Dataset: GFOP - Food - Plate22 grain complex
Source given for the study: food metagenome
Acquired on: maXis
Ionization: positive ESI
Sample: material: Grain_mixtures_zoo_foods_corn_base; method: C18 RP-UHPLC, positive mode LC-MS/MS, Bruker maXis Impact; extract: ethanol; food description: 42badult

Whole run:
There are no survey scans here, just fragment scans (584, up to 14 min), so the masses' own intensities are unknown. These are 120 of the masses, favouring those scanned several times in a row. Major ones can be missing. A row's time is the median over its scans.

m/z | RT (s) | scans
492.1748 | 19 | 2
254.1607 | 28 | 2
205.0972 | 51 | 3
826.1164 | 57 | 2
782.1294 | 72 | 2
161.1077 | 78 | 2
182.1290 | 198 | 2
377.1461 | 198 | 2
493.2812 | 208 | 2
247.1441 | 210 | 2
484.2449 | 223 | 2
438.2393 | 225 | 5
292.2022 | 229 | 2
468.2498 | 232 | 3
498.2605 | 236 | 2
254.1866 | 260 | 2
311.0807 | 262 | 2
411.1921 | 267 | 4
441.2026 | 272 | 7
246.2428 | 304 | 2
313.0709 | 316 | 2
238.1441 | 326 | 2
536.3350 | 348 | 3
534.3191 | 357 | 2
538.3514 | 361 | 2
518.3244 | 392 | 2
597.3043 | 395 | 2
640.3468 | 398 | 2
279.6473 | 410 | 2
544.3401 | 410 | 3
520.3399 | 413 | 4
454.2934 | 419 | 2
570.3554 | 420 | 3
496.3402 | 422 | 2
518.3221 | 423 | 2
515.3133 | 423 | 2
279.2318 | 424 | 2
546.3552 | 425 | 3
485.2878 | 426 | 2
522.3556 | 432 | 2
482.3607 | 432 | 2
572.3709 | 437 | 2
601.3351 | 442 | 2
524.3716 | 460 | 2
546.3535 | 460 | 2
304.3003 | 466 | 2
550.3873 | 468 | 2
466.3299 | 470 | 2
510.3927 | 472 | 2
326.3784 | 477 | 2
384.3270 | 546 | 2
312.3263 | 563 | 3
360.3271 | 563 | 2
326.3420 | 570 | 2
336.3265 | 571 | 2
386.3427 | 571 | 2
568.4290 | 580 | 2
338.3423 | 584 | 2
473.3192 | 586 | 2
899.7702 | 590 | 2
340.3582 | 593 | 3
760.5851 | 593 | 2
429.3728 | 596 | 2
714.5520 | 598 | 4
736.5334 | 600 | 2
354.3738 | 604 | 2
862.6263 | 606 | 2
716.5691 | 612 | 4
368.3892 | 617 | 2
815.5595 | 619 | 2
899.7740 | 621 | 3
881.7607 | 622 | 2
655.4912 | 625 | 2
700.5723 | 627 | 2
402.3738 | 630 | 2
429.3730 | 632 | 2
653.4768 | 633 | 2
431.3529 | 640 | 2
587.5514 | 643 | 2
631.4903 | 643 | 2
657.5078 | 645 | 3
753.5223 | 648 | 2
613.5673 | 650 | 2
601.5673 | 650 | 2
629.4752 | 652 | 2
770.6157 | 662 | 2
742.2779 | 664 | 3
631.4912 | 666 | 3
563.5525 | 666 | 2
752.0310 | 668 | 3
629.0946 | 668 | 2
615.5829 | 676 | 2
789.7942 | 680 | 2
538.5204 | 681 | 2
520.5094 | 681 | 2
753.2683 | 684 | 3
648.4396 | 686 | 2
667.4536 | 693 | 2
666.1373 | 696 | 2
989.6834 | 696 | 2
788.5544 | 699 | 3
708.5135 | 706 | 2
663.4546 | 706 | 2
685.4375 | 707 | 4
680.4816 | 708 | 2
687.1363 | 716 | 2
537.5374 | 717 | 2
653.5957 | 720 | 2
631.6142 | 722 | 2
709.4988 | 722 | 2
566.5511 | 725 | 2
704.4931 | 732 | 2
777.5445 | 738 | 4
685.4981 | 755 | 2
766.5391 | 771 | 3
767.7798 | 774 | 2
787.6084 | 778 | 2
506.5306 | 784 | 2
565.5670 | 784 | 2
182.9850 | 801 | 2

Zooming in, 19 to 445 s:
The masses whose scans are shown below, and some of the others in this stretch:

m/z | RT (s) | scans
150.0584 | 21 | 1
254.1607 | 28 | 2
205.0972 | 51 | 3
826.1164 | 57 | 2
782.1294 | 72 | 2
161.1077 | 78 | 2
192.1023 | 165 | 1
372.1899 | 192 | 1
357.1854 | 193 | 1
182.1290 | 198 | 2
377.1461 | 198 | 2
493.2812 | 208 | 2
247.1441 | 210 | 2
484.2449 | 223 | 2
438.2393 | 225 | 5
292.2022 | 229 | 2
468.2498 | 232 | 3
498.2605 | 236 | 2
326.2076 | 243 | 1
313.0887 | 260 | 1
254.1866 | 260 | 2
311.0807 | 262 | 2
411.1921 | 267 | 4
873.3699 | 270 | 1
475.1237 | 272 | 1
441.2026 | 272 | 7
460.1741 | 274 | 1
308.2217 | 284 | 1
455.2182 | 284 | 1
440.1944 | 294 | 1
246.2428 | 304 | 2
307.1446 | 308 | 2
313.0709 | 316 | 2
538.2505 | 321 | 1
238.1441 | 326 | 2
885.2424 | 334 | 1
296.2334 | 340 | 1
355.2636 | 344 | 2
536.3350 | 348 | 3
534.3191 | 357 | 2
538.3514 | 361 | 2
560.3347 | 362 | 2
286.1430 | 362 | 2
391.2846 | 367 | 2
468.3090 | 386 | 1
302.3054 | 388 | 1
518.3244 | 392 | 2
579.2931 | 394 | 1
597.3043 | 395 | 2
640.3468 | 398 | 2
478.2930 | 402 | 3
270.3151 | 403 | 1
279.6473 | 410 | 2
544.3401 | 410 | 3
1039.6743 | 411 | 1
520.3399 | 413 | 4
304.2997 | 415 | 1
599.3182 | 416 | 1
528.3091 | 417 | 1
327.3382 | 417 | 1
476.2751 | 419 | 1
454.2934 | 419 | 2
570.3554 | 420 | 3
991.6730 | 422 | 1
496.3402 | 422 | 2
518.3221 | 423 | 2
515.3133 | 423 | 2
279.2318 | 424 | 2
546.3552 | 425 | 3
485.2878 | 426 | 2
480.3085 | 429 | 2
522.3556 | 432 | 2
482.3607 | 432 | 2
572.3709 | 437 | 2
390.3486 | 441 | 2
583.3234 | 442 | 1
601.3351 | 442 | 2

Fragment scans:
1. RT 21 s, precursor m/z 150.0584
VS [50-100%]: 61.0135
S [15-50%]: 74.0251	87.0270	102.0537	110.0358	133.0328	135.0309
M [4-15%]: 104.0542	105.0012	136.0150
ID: Ion formula C5H12NO2S+; adduct and structure open. A better scan would help confirm this. Much of the strong signal is not assigned to this ion.

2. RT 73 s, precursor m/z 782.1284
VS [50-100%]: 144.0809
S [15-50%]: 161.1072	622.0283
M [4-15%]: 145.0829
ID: Fragments with one fitting formula: 161.1072 C10H13N2+, 144.0809 C10H10N+.

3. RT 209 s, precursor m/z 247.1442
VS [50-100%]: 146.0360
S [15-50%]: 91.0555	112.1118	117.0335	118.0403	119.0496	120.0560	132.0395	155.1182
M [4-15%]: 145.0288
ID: Formula candidates: C14H19N2O2+, score 0.56. If C14H19N2O2+: peaks explained: 155.1182 C8H15N2O+, 145.0288 C9H5O2+, 119.0496 C8H7O+, 117.0335 C8H5O+, 112.1118 C7H14N+.

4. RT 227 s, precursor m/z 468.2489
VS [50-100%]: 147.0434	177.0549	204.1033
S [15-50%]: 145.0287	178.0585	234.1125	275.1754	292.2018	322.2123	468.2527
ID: [M+H]+ of C26H33N3O5; a weak lead is COc1cc(C=CC(=O)NCCCCN(CCCN)C(=O)C=Cc2ccc(O)cc2)ccc1O or something close to it. (p = 0.53). Class: Cinnamic acids and derivatives.
Possible structures for C26H33N3O5 [M+H]+ (probability):
COc1cc(C=CC(=O)NCCCCN(CCCN)C(=O)C=Cc2ccc(O)cc2)ccc1O 0.12
COc1cc(C=CC(=O)NCCCCNCCCNC(=O)C=Cc2ccc(O)cc2)ccc1O 0.11
COc1cc(C=CC(=O)N(CCCCN)CCCNC(=O)C=Cc2ccc(O)cc2)ccc1O 0.10
COc1cc(C=CC(=O)NCCCNCCCCNC(=O)C=Cc2ccc(O)cc2)ccc1O 0.05
other 0.62
Annotated peaks:
145.0287 C9H5O2+
177.0549 C10H9O3+
204.1033 C12H14NO2+
234.1125 C13H16NO3+
275.1754 C16H23N2O2+ (C10H11NO3 lost)
292.2018 C16H26N3O2+ (C10H8O3 lost)
322.2123 C17H28N3O3+ (C9H6O2 lost)
468.2527 C26H34N3O5+ (precursor)

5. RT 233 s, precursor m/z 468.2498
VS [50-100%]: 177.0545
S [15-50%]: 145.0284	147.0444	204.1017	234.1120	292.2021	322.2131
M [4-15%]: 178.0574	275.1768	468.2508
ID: [M+H]+ of C26H33N3O5; a weak lead is COc1cc(C=CC(=O)NCCCCN(CCCN)C(=O)C=Cc2ccc(O)cc2)ccc1O or something close to it. (p = 0.53). Class: Cinnamic acids and derivatives.
Possible structures for C26H33N3O5 [M+H]+ (probability):
COc1cc(C=CC(=O)NCCCCN(CCCN)C(=O)C=Cc2ccc(O)cc2)ccc1O 0.12
COc1cc(C=CC(=O)NCCCCNCCCNC(=O)C=Cc2ccc(O)cc2)ccc1O 0.11
COc1cc(C=CC(=O)N(CCCCN)CCCNC(=O)C=Cc2ccc(O)cc2)ccc1O 0.10
COc1cc(C=CC(=O)NCCCNCCCCNC(=O)C=Cc2ccc(O)cc2)ccc1O 0.05
other 0.62
Annotated peaks:
145.0284 C9H5O2+
147.0444 C9H7O2+
177.0545 C10H9O3+
204.1017 C12H14NO2+
234.1120 C13H16NO3+
275.1768 C16H23N2O2+ (C10H11NO3 lost)
292.2021 C16H26N3O2+ (C10H8O3 lost)
322.2131 C17H28N3O3+ (C9H6O2 lost)
468.2508 C26H34N3O5+ (precursor)

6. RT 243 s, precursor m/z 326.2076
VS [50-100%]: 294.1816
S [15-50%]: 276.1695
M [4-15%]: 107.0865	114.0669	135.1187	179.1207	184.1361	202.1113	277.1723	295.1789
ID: Best ion formula, uncertain: C16H28N3O4+. (p = 0.59).
Annotated peaks:
107.0865 C8H11+
114.0669 C4H8N3O+
294.1816 C15H24N3O3+ (CH4O lost)

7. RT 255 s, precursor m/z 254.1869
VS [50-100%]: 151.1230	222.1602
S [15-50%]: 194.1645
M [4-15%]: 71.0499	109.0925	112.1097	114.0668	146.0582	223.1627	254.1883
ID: Likely formula C13H23N3O2 ([M+H]+, ion C13H24N3O2+). (p = 0.78).
Annotated peaks:
71.0499 C4H7O+ (C9H17N3O lost)
114.0668 C4H8N3O+ (C9H16O lost)
151.1230 C9H15N2+ (C4H9NO2 lost)
222.1602 C12H20N3O+ (CH4O lost)
254.1883 C13H24N3O2+ (precursor)

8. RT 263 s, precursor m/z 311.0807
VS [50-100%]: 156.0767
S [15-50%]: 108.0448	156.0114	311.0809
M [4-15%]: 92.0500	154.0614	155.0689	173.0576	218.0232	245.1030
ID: Likely Sulfadimethoxine, COc1cc(NS(=O)(=O)c2ccc(N)cc2)nc(OC)n1 (C12H14N4O4S, [M+H]+). (p = 0.79). Class: Benzene and substituted derivatives.
Possible structures for C12H14N4O4S [M+H]+ (probability):
Sulfadimethoxine, COc1cc(NS(=O)(=O)c2ccc(N)cc2)nc(OC)n1 0.79
sulphamoprine, COc1cc(OC)nc(NS(=O)(=O)c2ccc(N)cc2)n1 0.09
Sulfadoxine, COc1ncnc(NS(=O)(=O)c2ccc(N)cc2)c1OC 0.05
other 0.07
Annotated peaks:
92.0500 C6H6N+ from *c1ccc(N)cc1
108.0448 C6H6NO+
154.0614 C6H8N3O2+ from *Nc1cc(OC)nc(OC)n1
156.0114 C6H6NO2S+ from *S(=O)(=O)c1ccc(N)cc1
156.0767 C6H10N3O2+ from *Nc1cc(OC)nc(OC)n1
218.0232 C6H8N3O4S+ from *S(=O)(=O)Nc1cc(OC)nc(OC)n1
245.1030 C12H13N4O2+ (H2O2S lost)
311.0809 C12H15N4O4S+ (precursor)

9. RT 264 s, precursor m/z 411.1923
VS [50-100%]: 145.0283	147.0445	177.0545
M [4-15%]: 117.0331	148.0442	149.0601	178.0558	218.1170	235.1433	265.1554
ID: Likely COc1cc(C=CC(=O)NCCCCNC(=O)C=Cc2ccc(O)cc2)ccc1O (C23H26N2O5, [M+H]+). (p = 0.72). Class: Cinnamic acids and derivatives.
Possible structures for C23H26N2O5 [M+H]+ (probability):
COc1cc(C=CC(=O)NCCCCNC(=O)C=Cc2ccc(O)cc2)ccc1O 0.72
Coumaroyl feruloylputrescine, COc1cc(C=CC(=O)N(CCCCN)C(=O)C=Cc2ccc(O)cc2)ccc1O 0.04
other 0.24
Annotated peaks:
117.0331 C8H5O+
145.0283 C9H5O2+
147.0445 C9H7O2+ coumaroyl acylium
149.0601 C9H9O2+
177.0545 C10H9O3+ feruloyl acylium
218.1170 C13H16NO2+ from *CCCCNC(=O)C=Cc1ccc(O)cc1
265.1554 C14H21N2O3+ (C9H6O2 lost)

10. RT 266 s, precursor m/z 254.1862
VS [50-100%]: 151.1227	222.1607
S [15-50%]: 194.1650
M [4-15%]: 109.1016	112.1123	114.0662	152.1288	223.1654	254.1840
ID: Likely formula C13H23N3O2 ([M+H]+, ion C13H24N3O2+). (p = 0.78).
Annotated peaks:
109.1016 C8H13+ (C5H11N3O2 lost)
112.1123 C7H14N+ (C6H10N2O2 lost)
114.0662 C4H8N3O+ (C9H16O lost)
151.1227 C9H15N2+ (C4H9NO2 lost)
194.1650 C11H20N3+ (C2H4O2 lost)
222.1607 C12H20N3O+ (CH4O lost)
254.1840 C13H24N3O2+ (precursor)

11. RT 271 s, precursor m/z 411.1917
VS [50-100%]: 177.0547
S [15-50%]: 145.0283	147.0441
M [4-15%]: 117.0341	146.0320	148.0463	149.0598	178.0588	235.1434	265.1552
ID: Likely COc1cc(C=CC(=O)NCCCCNC(=O)C=Cc2ccc(O)cc2)ccc1O (C23H26N2O5, [M+H]+). (p = 0.72). Class: Cinnamic acids and derivatives.
Possible structures for C23H26N2O5 [M+H]+ (probability):
COc1cc(C=CC(=O)NCCCCNC(=O)C=Cc2ccc(O)cc2)ccc1O 0.72
Coumaroyl feruloylputrescine, COc1cc(C=CC(=O)N(CCCCN)C(=O)C=Cc2ccc(O)cc2)ccc1O 0.04
other 0.24
Annotated peaks:
117.0341 C8H5O+
145.0283 C9H5O2+
147.0441 C9H7O2+ coumaroyl acylium
149.0598 C9H9O2+
177.0547 C10H9O3+ feruloyl acylium
265.1552 C14H21N2O3+ (C9H6O2 lost)

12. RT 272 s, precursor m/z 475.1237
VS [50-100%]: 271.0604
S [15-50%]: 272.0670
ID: Ion formula C23H23O11+; adduct and structure open. (p = 0.99).
Annotated peaks:
271.0604 C15H11O5+

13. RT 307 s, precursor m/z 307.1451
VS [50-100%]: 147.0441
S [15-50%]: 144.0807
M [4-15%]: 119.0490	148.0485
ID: [M+H]+ of C19H18N2O2; best candidate, uncertain: O=C(C=Cc1ccc(O)cc1)NCCc1c[nH]c2ccccc12. (p = 0.57). Class: Indoles and derivatives.
Possible structures for C19H18N2O2 [M+H]+ (probability):
O=C(C=Cc1ccc(O)cc1)NCCc1c[nH]c2ccccc12 0.57
O=C(C=Cc1ccc(O)cc1)NCCc1cc2ccccc2[nH]1 0.03
other 0.40
Annotated peaks:
119.0490 C8H7O+ (C11H12N2O lost)
144.0807 C10H10N+ (C9H9NO2 lost)
147.0441 C9H7O2+ (C10H12N2 lost)

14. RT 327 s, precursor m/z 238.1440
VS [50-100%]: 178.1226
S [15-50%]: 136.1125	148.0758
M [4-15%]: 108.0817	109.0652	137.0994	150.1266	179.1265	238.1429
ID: Likely formula C13H19NO3 ([M+H]+, ion C13H20NO3+). (p = 0.86).
Annotated peaks:
108.0817 C7H10N+ (C6H10O3 lost)
109.0652 C7H9O+ (C6H11NO2 lost)
136.1125 C9H14N+ (C4H6O3 lost)
148.0758 C9H10NO+ (C4H10O2 lost)
178.1226 C11H16NO+ (C2H4O2 lost)
238.1429 C13H20NO3+ (precursor)

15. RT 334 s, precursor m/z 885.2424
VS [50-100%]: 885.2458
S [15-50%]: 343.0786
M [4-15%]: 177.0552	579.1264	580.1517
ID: Best ion formula, uncertain: C40H46NaO21+. (p = 0.53).
Possible structures for C40H46O21 [M+Na]+ (probability):
COc1cc(C=CC(=O)OCC2OC(COC(C)=O)(OC3OC(COC(C)=O)C(O)C(OC(C)=O)C3OC(C)=O)C(OC(=O)C=Cc3ccc(O)c(OC)c3)C2O)ccc1O 0.22
COc1cc(C=CC(=O)OCC2OC(COC(C)=O)(OC3OC(COC(C)=O)C(OC(C)=O)C(OC(C)=O)C3O)C(OC(=O)C=Cc3ccc(O)c(OC)c3)C2O)ccc1O 0.04
other 0.74
Annotated peaks:
177.0552 C10H9O3+
343.0786 C16H16NaO7+
885.2458 C40H46NaO21+ (precursor)

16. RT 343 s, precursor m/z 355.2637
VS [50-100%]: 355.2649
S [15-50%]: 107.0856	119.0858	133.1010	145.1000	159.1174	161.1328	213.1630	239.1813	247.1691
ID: Ion formula C24H35O2+; adduct and structure open. (p = 0.99).
Annotated peaks:
107.0856 C8H11+
119.0858 C9H11+
133.1010 C10H13+
159.1174 C12H15+ (C12H20O2 lost)
161.1328 C12H17+ (C12H18O2 lost)
247.1691 C16H23O2+ (C8H12 lost)
355.2649 C24H35O2+ (precursor)

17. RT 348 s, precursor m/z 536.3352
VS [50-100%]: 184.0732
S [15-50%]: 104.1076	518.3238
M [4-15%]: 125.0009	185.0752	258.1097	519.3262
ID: Likely formula C26H50NO8P ([M+H]+, ion C26H51NO8P+). (p = 0.81). Class: Glycerophospholipids.
Annotated peaks:
104.1076 C5H14NO+
125.0009 C2H6O4P+
184.0732 C5H15NO4P+
258.1097 C8H21NO6P+
518.3238 C26H49NO7P+ (H2O lost)

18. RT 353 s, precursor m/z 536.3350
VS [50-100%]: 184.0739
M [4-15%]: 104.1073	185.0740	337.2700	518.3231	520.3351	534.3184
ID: Tentatively the lipid LPC 18:2;O (C26H50NO8P, [M+H]+). (p = 0.91).
Annotated peaks:
104.1073 C5H14NO+
184.0739 C5H15NO4P+

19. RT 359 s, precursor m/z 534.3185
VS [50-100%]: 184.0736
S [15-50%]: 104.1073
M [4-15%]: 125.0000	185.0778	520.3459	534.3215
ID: Best ion formula, uncertain: C26H49NO8P+. (p = 0.58).
Annotated peaks:
104.1073 C5H14NO+
125.0000 C2H6O4P+
184.0736 C5H15NO4P+
534.3215 C26H49NO8P+ (precursor)

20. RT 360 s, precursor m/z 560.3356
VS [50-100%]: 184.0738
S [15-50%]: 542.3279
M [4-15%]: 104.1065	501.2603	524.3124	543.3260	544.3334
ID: Likely formula C28H50NO8P ([M+H]+, ion C28H51NO8P+). (p = 0.98). Class: Glycerophospholipids.
Annotated peaks:
104.1065 C5H14NO+
184.0738 C5H15NO4P+
501.2603 C25H42O8P+ (C3H9N lost)

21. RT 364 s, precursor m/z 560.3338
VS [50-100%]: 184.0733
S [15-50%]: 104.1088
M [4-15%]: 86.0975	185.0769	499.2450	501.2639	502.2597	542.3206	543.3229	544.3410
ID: Probably LPC 20:4;O, C28H50NO8P, as [M+H]+. (p = 0.78).
Annotated peaks:
86.0975 C5H12N+
184.0733 C5H15NO4P+
501.2639 C25H42O8P+ (C3H9N lost)

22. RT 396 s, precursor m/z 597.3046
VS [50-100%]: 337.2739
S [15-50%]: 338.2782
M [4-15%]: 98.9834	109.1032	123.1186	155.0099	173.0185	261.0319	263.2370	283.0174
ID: Tentatively the lipid LPI 18:2 (C27H49O12P, [M+H]+). (p = 0.66).
Annotated peaks:
98.9834 H4O4P+
155.0099 C3H8O5P+
261.0319 C13H10O4P+
263.2370 C18H31O+
337.2739 C21H37O3+

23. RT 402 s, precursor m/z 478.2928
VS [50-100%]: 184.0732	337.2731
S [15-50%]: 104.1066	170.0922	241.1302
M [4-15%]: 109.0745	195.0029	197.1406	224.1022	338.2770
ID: Ion formula C23H45NO7P+; adduct and structure open.

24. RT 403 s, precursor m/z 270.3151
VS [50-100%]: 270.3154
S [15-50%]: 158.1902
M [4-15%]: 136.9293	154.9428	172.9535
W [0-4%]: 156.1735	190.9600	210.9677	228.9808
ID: Best ion formula, uncertain: C18H40N+. May be an in-source fragment. (p = 0.59).
Annotated peaks:
158.1902 C10H24N+ (C8H16 lost)
270.3154 C18H40N+ (precursor)

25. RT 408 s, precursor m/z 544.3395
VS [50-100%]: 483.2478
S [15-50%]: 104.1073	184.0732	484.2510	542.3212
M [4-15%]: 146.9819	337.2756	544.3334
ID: Ion formula C28H51NO7P+; adduct and structure open. Much of the strong signal is not assigned to this ion.

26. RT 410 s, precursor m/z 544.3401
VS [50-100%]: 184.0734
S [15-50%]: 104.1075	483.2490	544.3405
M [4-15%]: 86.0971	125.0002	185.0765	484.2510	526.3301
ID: Probably LPC 20:4, C28H50NO7P, as [M+H]+. (p = 0.73).
Annotated peaks:
86.0971 C5H12N+
104.1075 C5H14NO+
125.0002 C2H6O4P+
184.0734 C5H15NO4P+
526.3301 C28H49NO6P+ (H2O lost)
544.3405 C28H51NO7P+ (precursor)

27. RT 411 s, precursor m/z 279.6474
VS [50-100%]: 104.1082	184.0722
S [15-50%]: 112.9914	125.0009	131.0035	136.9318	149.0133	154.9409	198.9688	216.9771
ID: No annotation.

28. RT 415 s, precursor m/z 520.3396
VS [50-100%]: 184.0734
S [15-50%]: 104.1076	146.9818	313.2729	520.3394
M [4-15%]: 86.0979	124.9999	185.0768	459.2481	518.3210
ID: Tentatively the lipid LPC 18:2 (C26H50NO7P, [M+H]+). (p = 0.54).
Annotated peaks:
104.1076 C5H14NO+
124.9999 C2H6O4P+
184.0734 C5H15NO4P+
520.3394 C26H51NO7P+ (precursor)

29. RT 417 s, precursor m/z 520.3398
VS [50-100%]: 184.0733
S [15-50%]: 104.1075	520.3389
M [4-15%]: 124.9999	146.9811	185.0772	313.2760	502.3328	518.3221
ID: Tentatively the lipid LPC 18:2 (C26H50NO7P, [M+H]+). (p = 0.54).
Annotated peaks:
104.1075 C5H14NO+
124.9999 C2H6O4P+
184.0733 C5H15NO4P+
520.3389 C26H51NO7P+ (precursor)

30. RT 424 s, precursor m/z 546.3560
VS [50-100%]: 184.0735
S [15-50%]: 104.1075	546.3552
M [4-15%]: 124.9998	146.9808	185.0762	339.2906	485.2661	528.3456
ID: Probably LPC 20:3, C28H52NO7P, as [M+H]+. (p = 0.73).
Annotated peaks:
104.1075 C5H14NO+
124.9998 C2H6O4P+
184.0735 C5H15NO4P+
339.2906 C21H39O3+
528.3456 C28H51NO6P+ (H2O lost)
546.3552 C28H53NO7P+ (precursor)

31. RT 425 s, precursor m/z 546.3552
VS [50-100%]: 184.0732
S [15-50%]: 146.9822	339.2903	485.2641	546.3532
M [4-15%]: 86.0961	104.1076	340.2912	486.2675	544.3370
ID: Likely formula C28H52NO7P ([M+H]+, ion C28H53NO7P+). (p = 0.84). Class: Glycerophospholipids.
Annotated peaks:
86.0961 C5H12N+
104.1076 C5H14NO+
184.0732 C5H15NO4P+
339.2903 C21H39O3+
546.3532 C28H53NO7P+ (precursor)

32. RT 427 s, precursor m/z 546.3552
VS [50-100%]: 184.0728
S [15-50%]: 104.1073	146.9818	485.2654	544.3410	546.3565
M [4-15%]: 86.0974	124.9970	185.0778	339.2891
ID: Probably LPC 20:3, C28H52NO7P, as [M+H]+. (p = 0.71).
Annotated peaks:
86.0974 C5H12N+
104.1073 C5H14NO+
184.0728 C5H15NO4P+
339.2891 C21H39O3+
546.3565 C28H53NO7P+ (precursor)

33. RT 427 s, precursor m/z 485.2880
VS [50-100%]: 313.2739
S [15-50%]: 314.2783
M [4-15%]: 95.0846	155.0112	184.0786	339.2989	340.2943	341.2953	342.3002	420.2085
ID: Tentatively the lipid LPG 16:0 (C22H45O9P, [M+H]+). A better scan would help confirm this. (p = 0.66).
Annotated peaks:
155.0112 C3H8O5P+
313.2739 C19H37O3+ (C3H9O6P lost)

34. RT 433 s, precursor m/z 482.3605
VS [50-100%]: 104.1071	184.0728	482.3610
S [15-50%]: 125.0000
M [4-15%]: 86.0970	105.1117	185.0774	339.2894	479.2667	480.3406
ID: Probably LPC O-16:0, C24H52NO6P, as [M+H]+. (p = 0.75).
Annotated peaks:
86.0970 C5H12N+
104.1071 C5H14NO+
125.0000 C2H6O4P+
184.0728 C5H15NO4P+
339.2894 C21H39O3+
482.3610 C24H53NO6P+ (precursor)

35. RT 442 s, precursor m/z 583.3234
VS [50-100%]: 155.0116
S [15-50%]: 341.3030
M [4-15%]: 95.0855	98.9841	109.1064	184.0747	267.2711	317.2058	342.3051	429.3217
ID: Best ion formula, uncertain: C27H52O11P+. Another ion of the same compound would help confirm this. (p = 0.63).
Annotated peaks:
95.0855 C7H11+
98.9841 H4O4P+
155.0116 C3H8O5P+
429.3217 C24H45O6+ (C3H7O5P lost)

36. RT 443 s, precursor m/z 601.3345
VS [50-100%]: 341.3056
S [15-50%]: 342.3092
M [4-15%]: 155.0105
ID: Probably LPI 18:0, C27H53O12P, as [M+H]+. (p = 0.78).
Annotated peaks:
155.0105 C3H8O5P+
341.3056 C21H41O3+

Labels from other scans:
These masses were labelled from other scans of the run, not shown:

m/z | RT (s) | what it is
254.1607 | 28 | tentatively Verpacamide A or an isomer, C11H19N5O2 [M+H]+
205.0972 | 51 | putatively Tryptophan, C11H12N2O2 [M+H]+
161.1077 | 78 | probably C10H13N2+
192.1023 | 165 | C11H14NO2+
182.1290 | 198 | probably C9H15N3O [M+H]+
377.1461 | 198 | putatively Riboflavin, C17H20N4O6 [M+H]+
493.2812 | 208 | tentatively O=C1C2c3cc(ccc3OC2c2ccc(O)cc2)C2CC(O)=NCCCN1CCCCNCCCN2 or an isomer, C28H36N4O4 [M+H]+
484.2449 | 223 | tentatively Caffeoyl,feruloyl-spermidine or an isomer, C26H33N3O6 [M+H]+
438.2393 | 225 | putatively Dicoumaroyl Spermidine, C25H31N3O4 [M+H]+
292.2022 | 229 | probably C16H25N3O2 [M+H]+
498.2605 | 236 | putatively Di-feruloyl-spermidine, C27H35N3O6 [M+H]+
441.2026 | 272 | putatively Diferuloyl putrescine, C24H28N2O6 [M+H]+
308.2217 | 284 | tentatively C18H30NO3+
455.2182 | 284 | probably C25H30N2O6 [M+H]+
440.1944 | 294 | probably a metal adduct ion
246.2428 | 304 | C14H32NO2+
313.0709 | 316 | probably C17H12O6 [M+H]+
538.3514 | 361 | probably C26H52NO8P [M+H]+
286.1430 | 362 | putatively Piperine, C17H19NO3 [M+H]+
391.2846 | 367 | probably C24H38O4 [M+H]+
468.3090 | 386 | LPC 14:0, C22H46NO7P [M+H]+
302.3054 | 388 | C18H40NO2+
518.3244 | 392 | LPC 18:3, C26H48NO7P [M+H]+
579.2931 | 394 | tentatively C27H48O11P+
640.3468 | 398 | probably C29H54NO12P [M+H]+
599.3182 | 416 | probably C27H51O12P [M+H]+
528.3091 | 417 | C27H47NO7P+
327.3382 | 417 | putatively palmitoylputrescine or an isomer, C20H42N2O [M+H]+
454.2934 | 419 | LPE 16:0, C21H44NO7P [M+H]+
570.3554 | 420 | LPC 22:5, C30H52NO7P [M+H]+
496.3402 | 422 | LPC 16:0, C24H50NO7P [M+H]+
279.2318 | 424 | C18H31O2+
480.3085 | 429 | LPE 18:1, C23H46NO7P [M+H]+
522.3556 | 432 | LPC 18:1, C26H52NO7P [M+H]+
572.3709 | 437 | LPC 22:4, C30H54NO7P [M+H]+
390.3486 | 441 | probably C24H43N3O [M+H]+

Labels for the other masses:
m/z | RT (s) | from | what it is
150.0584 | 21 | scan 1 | probably C5H12NO2S+ (the spectrum may be mixed)
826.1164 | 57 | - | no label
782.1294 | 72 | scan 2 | no label
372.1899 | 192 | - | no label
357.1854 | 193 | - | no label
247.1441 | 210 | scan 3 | no label
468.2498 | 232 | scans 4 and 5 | tentatively COc1cc(C=CC(=O)NCCCCN(CCCN)C(=O)C=Cc2ccc(O)cc2)ccc1O or an isomer, C26H33N3O5 [M+H]+
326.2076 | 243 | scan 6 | tentatively C16H28N3O4+
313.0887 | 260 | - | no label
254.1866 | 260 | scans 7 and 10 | probably C13H23N3O2 [M+H]+
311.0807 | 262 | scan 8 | likely Sulfadimethoxine, C12H14N4O4S [M+H]+, often an added standard
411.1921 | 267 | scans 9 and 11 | likely COc1cc(C=CC(=O)NCCCCNC(=O)C=Cc2ccc(O)cc2)ccc1O, C23H26N2O5 [M+H]+
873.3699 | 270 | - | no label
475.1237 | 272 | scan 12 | C23H23O11+
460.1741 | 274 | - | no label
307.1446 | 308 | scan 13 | tentatively O=C(C=Cc1ccc(O)cc1)NCCc1c[nH]c2ccccc12, C19H18N2O2 [M+H]+
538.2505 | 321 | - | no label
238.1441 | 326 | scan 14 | probably C13H19NO3 [M+H]+
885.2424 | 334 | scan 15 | tentatively C40H46NaO21+
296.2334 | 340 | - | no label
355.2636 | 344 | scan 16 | C24H35O2+
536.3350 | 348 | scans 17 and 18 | tentatively LPC 18:2;O, C26H50NO8P [M+H]+
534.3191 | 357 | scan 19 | tentatively C26H49NO8P+
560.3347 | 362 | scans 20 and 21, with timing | likely LPC 20:4;O, C28H50NO8P [M+H]+, though it may just be [M+Na]+ of the molecule that gives 538.3514 (C26H52NO8P)
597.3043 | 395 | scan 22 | tentatively LPI 18:2, C27H49O12P [M+H]+
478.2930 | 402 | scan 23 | probably C23H45NO7P+
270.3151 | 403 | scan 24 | tentatively C18H40N+
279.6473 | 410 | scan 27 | no label
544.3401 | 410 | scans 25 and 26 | likely LPC 20:4, C28H50NO7P [M+H]+
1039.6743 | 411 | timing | probably [2M+H]+ of the molecule that gives 520.3399 (tentatively LPC 18:2)
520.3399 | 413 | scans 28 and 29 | tentatively LPC 18:2, C26H50NO7P [M+H]+
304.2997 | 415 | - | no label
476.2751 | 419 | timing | probably [M+Na]+ of the molecule that gives 454.2934 (LPE 16:0)
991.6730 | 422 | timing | probably [2M+H]+ of the molecule that gives 496.3402 (LPC 16:0)
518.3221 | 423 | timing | probably [M+Na]+ of the molecule that gives 496.3402 (LPC 16:0)
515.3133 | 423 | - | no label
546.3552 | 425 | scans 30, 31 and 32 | likely LPC 20:3, C28H52NO7P [M+H]+
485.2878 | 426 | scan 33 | tentatively LPG 16:0, C22H45O9P [M+H]+
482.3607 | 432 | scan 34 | likely LPC O-16:0, C24H52NO6P [M+H]+
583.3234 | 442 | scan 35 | tentatively C27H52O11P+
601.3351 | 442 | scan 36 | likely LPI 18:0, C27H53O12P [M+H]+

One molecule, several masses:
- At 413 s, 2 masses probably come from one molecule, tentatively LPC 18:2 (C26H50NO7P): 520.3399 [M+H]+ and 1039.6743 [2M+H]+.
- At 419 s, 2 masses probably come from one molecule, LPE 16:0 (C21H44NO7P): 454.2934 [M+H]+ and 476.2751 [M+Na]+.
- At 422 s, 3 masses probably come from one molecule, LPC 16:0 (C24H50NO7P): 496.3402 [M+H]+, 518.3221 [M+Na]+ and 991.6730 [2M+H]+.